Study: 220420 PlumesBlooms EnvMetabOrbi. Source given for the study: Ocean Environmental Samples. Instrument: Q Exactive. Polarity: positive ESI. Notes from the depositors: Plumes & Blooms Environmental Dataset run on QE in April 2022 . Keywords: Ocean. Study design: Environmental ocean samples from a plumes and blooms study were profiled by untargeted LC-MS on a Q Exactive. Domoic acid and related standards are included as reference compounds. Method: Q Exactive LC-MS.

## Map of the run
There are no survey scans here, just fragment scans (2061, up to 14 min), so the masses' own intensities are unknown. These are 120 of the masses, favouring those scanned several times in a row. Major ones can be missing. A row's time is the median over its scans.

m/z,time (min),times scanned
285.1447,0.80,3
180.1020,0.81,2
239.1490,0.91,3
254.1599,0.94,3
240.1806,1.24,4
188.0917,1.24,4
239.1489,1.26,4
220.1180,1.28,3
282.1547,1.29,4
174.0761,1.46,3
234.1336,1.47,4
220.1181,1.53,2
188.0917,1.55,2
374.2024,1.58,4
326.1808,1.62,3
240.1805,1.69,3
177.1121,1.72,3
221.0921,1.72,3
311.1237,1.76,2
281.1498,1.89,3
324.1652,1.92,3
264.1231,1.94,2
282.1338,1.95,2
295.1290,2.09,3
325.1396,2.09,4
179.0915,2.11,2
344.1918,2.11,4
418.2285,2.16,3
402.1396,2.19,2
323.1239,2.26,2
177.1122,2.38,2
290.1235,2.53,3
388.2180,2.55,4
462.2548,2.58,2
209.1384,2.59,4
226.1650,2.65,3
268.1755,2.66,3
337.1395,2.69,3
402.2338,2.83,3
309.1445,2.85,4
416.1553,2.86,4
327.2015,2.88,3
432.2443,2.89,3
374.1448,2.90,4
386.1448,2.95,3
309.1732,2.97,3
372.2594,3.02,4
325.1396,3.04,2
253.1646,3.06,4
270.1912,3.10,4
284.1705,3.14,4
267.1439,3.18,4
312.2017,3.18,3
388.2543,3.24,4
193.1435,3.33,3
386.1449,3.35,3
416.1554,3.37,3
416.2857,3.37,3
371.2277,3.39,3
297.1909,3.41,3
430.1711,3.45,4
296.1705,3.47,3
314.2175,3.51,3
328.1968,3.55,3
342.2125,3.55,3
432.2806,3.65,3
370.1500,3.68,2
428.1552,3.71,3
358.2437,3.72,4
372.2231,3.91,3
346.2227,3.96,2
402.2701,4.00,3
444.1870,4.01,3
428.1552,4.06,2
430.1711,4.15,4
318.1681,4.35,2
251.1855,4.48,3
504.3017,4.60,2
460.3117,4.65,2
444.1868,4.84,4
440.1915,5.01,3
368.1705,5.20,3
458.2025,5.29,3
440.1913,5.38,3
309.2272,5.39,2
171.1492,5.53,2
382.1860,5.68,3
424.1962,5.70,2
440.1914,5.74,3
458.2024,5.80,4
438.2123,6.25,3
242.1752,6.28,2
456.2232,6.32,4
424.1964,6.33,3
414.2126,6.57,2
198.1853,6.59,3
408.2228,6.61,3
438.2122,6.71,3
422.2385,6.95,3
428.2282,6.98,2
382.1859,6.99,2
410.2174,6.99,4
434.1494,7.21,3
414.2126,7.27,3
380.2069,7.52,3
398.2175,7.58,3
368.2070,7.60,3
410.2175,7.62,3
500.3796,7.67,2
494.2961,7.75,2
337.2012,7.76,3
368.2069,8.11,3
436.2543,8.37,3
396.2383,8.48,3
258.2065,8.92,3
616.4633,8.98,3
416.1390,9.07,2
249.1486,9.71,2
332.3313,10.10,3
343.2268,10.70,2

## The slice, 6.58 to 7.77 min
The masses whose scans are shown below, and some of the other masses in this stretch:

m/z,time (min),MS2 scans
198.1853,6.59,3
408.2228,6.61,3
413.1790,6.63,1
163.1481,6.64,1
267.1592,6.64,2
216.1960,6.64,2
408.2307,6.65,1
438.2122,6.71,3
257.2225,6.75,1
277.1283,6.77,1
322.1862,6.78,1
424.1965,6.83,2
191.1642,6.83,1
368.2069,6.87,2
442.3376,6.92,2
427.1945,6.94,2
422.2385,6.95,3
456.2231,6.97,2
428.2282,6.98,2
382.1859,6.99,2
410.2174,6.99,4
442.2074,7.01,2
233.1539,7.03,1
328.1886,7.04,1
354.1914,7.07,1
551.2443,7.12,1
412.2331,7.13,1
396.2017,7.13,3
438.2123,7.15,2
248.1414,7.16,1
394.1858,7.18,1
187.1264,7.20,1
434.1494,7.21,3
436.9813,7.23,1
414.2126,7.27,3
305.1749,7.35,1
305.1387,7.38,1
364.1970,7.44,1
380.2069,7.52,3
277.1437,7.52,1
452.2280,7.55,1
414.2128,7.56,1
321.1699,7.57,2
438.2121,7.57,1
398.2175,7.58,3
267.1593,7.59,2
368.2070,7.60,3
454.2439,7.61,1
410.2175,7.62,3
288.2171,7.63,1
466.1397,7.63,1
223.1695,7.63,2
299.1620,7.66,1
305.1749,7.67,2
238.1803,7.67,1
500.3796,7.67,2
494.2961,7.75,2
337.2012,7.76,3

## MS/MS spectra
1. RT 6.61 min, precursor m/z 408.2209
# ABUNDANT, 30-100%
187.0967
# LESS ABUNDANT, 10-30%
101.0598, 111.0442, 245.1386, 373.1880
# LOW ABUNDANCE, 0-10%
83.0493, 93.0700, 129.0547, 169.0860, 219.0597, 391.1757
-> Low-mass fragments fit 169.0860 C9H13O3+, 129.0547 C6H9O3+, 111.0442 C6H7O2+, 101.0598 C5H9O2+, 83.0493 C5H7O+.

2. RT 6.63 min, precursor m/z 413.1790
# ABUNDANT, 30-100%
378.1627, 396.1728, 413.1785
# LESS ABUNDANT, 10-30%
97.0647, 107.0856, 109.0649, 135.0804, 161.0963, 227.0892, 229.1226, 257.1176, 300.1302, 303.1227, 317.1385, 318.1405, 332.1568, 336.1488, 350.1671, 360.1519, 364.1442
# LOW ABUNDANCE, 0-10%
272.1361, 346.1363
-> Likely formula C18H30O9 ([M+Na]+, ion C18H30NaO9+). Confidence 0.93. Class: Carboxylic acids and derivatives. This ion alone may not settle the call.

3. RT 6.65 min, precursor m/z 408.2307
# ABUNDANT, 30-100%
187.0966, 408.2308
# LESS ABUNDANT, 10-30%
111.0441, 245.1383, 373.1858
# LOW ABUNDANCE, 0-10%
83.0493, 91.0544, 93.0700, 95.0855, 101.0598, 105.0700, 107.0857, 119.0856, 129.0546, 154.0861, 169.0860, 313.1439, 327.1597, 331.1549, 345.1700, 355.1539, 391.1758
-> Low-mass fragments fit 129.0546 C6H9O3+, 111.0441 C6H7O2+, 101.0598 C5H9O2+, 91.0544 C7H7+, 83.0493 C5H7O+.

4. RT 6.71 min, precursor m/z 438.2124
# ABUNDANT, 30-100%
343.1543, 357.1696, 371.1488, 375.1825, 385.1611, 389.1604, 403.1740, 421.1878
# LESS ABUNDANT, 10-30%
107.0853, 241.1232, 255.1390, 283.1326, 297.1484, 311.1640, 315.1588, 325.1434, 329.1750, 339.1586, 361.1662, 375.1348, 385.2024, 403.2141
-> Likely formula C22H28O8 ([M+NH4]+, ion C22H32NO8+). Confidence 0.97. Class: Prenol lipids.

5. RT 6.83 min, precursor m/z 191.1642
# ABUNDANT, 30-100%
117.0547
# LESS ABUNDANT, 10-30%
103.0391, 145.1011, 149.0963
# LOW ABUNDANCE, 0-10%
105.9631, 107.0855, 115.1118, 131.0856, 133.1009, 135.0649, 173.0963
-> Ion formula probably C10H23O3+. This scan alone may not settle the call. Some main peaks are unassigned, so the spectrum may be mixed.

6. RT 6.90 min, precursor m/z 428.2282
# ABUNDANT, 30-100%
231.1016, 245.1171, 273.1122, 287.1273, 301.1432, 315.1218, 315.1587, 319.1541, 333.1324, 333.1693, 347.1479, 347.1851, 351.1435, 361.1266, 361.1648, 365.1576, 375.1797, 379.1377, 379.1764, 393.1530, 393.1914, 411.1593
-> Precursor loses H2O + NH3 to 393.1914. Likely formula C21H30O8 ([M+NH4]+, ion C21H34NO8+). Confidence 0.94.

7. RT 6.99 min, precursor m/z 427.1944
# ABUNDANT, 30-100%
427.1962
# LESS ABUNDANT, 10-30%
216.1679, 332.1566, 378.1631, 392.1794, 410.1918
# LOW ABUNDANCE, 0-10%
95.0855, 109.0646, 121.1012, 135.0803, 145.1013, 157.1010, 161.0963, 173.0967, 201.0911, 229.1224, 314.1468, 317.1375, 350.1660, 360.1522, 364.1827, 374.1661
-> Likely formula C19H32O9 ([M+Na]+, ion C19H32NaO9+). This ion alone may not settle the call. Confidence 0.92.

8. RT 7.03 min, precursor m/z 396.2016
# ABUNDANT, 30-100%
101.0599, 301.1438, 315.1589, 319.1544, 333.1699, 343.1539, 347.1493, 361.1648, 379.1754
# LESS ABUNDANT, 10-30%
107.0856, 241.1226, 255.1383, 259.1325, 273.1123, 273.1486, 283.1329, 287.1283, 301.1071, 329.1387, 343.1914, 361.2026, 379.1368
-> Likely formula C20H26O7 ([M+NH4]+, ion C20H30NO7+). Confidence 0.96.

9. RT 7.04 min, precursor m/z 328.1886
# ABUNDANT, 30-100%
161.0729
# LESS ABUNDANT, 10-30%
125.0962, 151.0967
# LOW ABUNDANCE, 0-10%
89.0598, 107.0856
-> Low-mass fragments fit 151.0967 C6H15O4+, 125.0962 C8H13O+. Candidate ion formulas, none certain: C13H31NO6P+, score 0.11.

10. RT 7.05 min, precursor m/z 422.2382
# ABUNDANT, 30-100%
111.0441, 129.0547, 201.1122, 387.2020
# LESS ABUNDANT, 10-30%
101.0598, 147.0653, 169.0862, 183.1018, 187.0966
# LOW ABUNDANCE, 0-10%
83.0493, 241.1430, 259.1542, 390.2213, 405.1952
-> Appears at about the same time as scan 7, and the two masses fit one molecule, C19H32O9, as [M+Na]+ there and [M+NH4]+ here. That would make the ion C19H36NO9+.

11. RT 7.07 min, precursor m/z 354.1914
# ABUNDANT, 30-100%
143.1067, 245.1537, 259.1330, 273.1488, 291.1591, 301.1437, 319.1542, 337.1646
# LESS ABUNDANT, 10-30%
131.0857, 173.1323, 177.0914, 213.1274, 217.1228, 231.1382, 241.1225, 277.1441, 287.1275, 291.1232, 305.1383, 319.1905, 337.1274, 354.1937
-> Likely formula C18H24O6 ([M+NH4]+, ion C18H28NO6+). Confidence 0.97.

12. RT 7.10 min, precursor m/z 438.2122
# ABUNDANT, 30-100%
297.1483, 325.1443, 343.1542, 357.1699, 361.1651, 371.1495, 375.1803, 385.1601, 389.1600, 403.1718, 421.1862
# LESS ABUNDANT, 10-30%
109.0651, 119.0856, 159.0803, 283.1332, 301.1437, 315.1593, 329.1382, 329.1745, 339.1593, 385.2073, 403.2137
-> Precursor loses NH3 to 421.1862. Assigned ions: 421.1862 C22H29O8+, 375.1803 C21H27O6+. Likely formula C22H28O8 ([M+NH4]+, ion C22H32NO8+). Confidence 0.95.

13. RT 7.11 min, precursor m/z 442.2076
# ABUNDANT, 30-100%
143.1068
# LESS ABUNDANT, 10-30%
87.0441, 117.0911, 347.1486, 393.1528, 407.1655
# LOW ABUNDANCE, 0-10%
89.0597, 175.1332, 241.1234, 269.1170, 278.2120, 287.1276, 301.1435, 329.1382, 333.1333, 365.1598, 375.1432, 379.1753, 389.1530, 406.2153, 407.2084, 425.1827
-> Peaks explained: 347.1486 C19H23O6+, 143.1068 C8H15O2+, 117.0911 C6H13O2+, 87.0441 C4H7O2+. Ion formula probably C21H32NO9+. Confidence 0.80.

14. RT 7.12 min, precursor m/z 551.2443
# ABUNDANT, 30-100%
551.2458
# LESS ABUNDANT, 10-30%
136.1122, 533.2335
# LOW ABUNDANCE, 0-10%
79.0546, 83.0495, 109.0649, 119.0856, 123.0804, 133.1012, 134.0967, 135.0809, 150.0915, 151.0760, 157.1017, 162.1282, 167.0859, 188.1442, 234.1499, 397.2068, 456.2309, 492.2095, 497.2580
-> Precursor loses H2O to 533.2335. Low-mass fragments fit 151.0760 C9H11O2+, 150.0915 C9H12NO+, 136.1122 C9H14N+, 135.0809 C9H11O+, 134.0967 C9H12N+.

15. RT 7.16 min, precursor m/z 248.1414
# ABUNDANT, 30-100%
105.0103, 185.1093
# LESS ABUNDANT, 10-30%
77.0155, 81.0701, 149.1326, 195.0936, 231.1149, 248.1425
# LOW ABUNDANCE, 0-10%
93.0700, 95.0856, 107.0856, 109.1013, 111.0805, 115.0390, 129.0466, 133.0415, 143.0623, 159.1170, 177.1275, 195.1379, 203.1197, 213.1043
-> Precursor loses NH3 to 231.1149. Ion formula probably C12H23ClNO2+. Confidence 0.75.

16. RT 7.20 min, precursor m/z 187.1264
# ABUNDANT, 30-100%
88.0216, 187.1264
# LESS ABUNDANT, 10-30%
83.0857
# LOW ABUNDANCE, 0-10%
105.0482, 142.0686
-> Fragment formulas: 142.0686 C7H12NS+, 88.0216 C3H6NS+, 83.0857 C6H11+. Likely 3-cyclohexyl-1,1-dimethylthiourea, CN(C)C(=S)NC1CCCCC1 (C9H18N2S, [M+H]+). Confidence 0.76.
Possible structures for C9H18N2S [M+H]+ (probability): 3-cyclohexyl-1,1-dimethylthiourea, CN(C)C(=S)NC1CCCCC1 76%; something else 24%

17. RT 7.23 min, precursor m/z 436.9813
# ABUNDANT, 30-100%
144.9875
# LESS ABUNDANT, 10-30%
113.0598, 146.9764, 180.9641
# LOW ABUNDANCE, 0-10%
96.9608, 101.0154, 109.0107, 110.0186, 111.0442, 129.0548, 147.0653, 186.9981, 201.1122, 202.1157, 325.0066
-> Low-mass fragments fit 129.0548 C6H9O3+, 113.0598 C6H9O2+, 111.0442 C6H7O2+.

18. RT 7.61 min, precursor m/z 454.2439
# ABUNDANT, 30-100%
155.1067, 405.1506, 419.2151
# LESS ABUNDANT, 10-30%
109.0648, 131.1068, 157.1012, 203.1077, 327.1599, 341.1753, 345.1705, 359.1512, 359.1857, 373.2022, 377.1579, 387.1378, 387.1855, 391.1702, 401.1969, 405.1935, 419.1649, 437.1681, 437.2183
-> Fragments: 373.2022 C22H29O5+, 155.1067 C9H15O2+. Likely formula C23H32O8 ([M+NH4]+, ion C23H36NO8+). Confidence 0.96.

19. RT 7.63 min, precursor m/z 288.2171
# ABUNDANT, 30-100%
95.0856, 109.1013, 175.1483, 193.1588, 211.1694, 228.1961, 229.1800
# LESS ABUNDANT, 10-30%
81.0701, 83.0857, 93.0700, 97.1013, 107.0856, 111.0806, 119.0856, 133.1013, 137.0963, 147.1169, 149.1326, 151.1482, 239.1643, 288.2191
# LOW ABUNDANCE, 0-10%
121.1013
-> Composition C15H30NO4+; not identified further. Confidence 1.00.

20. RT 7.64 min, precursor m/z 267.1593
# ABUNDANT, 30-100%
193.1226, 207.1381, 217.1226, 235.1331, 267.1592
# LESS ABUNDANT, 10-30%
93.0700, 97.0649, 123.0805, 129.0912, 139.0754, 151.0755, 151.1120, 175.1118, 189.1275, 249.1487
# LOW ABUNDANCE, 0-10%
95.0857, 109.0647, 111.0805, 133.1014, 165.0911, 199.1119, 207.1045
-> Composition C15H23O4+; not identified further. Confidence 1.00.

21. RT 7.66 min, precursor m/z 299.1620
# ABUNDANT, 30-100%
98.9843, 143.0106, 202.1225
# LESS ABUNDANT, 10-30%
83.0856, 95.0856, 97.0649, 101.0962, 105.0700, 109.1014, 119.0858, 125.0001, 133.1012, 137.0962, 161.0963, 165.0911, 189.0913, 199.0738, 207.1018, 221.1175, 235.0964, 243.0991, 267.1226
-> Likely formula C12H27O6P ([M+H]+, ion C12H28O6P+). Confidence 0.90. Class: Organic phosphoric acids and derivatives.

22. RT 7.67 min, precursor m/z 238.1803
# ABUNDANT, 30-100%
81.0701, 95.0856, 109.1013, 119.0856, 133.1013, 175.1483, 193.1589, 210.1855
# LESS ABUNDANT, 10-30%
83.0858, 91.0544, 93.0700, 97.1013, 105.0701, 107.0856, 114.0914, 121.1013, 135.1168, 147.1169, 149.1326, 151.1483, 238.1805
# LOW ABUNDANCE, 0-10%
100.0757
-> Composition C14H24NO2+; not identified further. Confidence 0.97.

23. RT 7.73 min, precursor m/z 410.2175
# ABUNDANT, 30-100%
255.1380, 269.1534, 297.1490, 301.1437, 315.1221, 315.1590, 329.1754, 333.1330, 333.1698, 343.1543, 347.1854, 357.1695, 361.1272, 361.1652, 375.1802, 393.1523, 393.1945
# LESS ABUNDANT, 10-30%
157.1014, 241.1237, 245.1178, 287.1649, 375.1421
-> Likely formula C21H28O7 ([M+NH4]+, ion C21H32NO7+). Confidence 0.96.

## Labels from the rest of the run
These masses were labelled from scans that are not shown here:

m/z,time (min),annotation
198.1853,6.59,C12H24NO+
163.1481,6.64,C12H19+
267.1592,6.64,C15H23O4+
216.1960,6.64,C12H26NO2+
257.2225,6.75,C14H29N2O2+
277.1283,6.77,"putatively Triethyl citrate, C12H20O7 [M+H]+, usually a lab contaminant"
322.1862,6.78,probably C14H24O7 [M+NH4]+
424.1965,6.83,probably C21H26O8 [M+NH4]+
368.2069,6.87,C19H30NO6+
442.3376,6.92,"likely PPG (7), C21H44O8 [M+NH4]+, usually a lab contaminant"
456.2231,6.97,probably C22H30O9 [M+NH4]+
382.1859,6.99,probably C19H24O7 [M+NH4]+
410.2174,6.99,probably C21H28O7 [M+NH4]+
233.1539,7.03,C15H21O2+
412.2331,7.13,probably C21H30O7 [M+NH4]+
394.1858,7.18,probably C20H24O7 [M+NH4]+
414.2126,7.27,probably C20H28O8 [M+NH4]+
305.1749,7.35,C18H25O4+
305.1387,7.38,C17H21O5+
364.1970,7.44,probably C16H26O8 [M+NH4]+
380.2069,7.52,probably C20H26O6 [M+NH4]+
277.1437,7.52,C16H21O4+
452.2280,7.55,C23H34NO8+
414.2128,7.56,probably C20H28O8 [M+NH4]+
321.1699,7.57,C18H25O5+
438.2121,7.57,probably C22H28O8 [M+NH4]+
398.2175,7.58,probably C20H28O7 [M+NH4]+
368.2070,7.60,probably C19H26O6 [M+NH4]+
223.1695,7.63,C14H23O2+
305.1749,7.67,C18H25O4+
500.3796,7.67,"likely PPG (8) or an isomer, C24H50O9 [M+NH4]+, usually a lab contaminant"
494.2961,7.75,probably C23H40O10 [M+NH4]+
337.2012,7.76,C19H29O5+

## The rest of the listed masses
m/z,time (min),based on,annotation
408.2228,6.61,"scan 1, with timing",probably [M+NH4]+ of the molecule that gives 413.1790 (C18H30O9)
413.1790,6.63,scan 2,probably C18H30O9 [M+Na]+
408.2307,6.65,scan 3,no label
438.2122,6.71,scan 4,probably C22H28O8 [M+NH4]+
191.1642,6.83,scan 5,tentatively C10H23O3+ (the spectrum may be mixed)
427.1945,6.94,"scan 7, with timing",probably [M+Na]+ of the molecule that gives 422.2385 (C19H32O9)
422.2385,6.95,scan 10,probably C19H32O9 [M+NH4]+
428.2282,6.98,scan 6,probably C21H30O8 [M+NH4]+
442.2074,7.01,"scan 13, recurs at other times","tentatively C21H32NO9+ (perhaps background, or a peak's tail)"
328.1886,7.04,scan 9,no label
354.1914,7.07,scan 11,probably C18H24O6 [M+NH4]+
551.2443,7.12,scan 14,no label
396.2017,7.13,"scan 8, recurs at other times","probably C20H26O7 [M+NH4]+ (perhaps background, or a peak's tail)"
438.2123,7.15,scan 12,probably C22H28O8 [M+NH4]+
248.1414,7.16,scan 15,tentatively C12H23ClNO2+
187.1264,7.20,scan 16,"likely 3-cyclohexyl-1,1-dimethylthiourea, C9H18N2S [M+H]+"
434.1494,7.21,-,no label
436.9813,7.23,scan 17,no label
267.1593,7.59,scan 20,C15H23O4+
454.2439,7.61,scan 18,probably C23H32O8 [M+NH4]+
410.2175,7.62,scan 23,probably C21H28O7 [M+NH4]+
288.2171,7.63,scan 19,C15H30NO4+
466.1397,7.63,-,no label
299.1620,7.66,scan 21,probably C12H27O6P [M+H]+
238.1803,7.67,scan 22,C14H24NO2+

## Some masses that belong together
- At 6.63 min, 2 masses probably come from one molecule, C18H30O9: 413.1790 [M+Na]+ and 408.2228 [M+NH4]+.
- At 6.95 min, 2 masses probably come from one molecule, C19H32O9: 422.2385 [M+NH4]+ and 427.1945 [M+Na]+.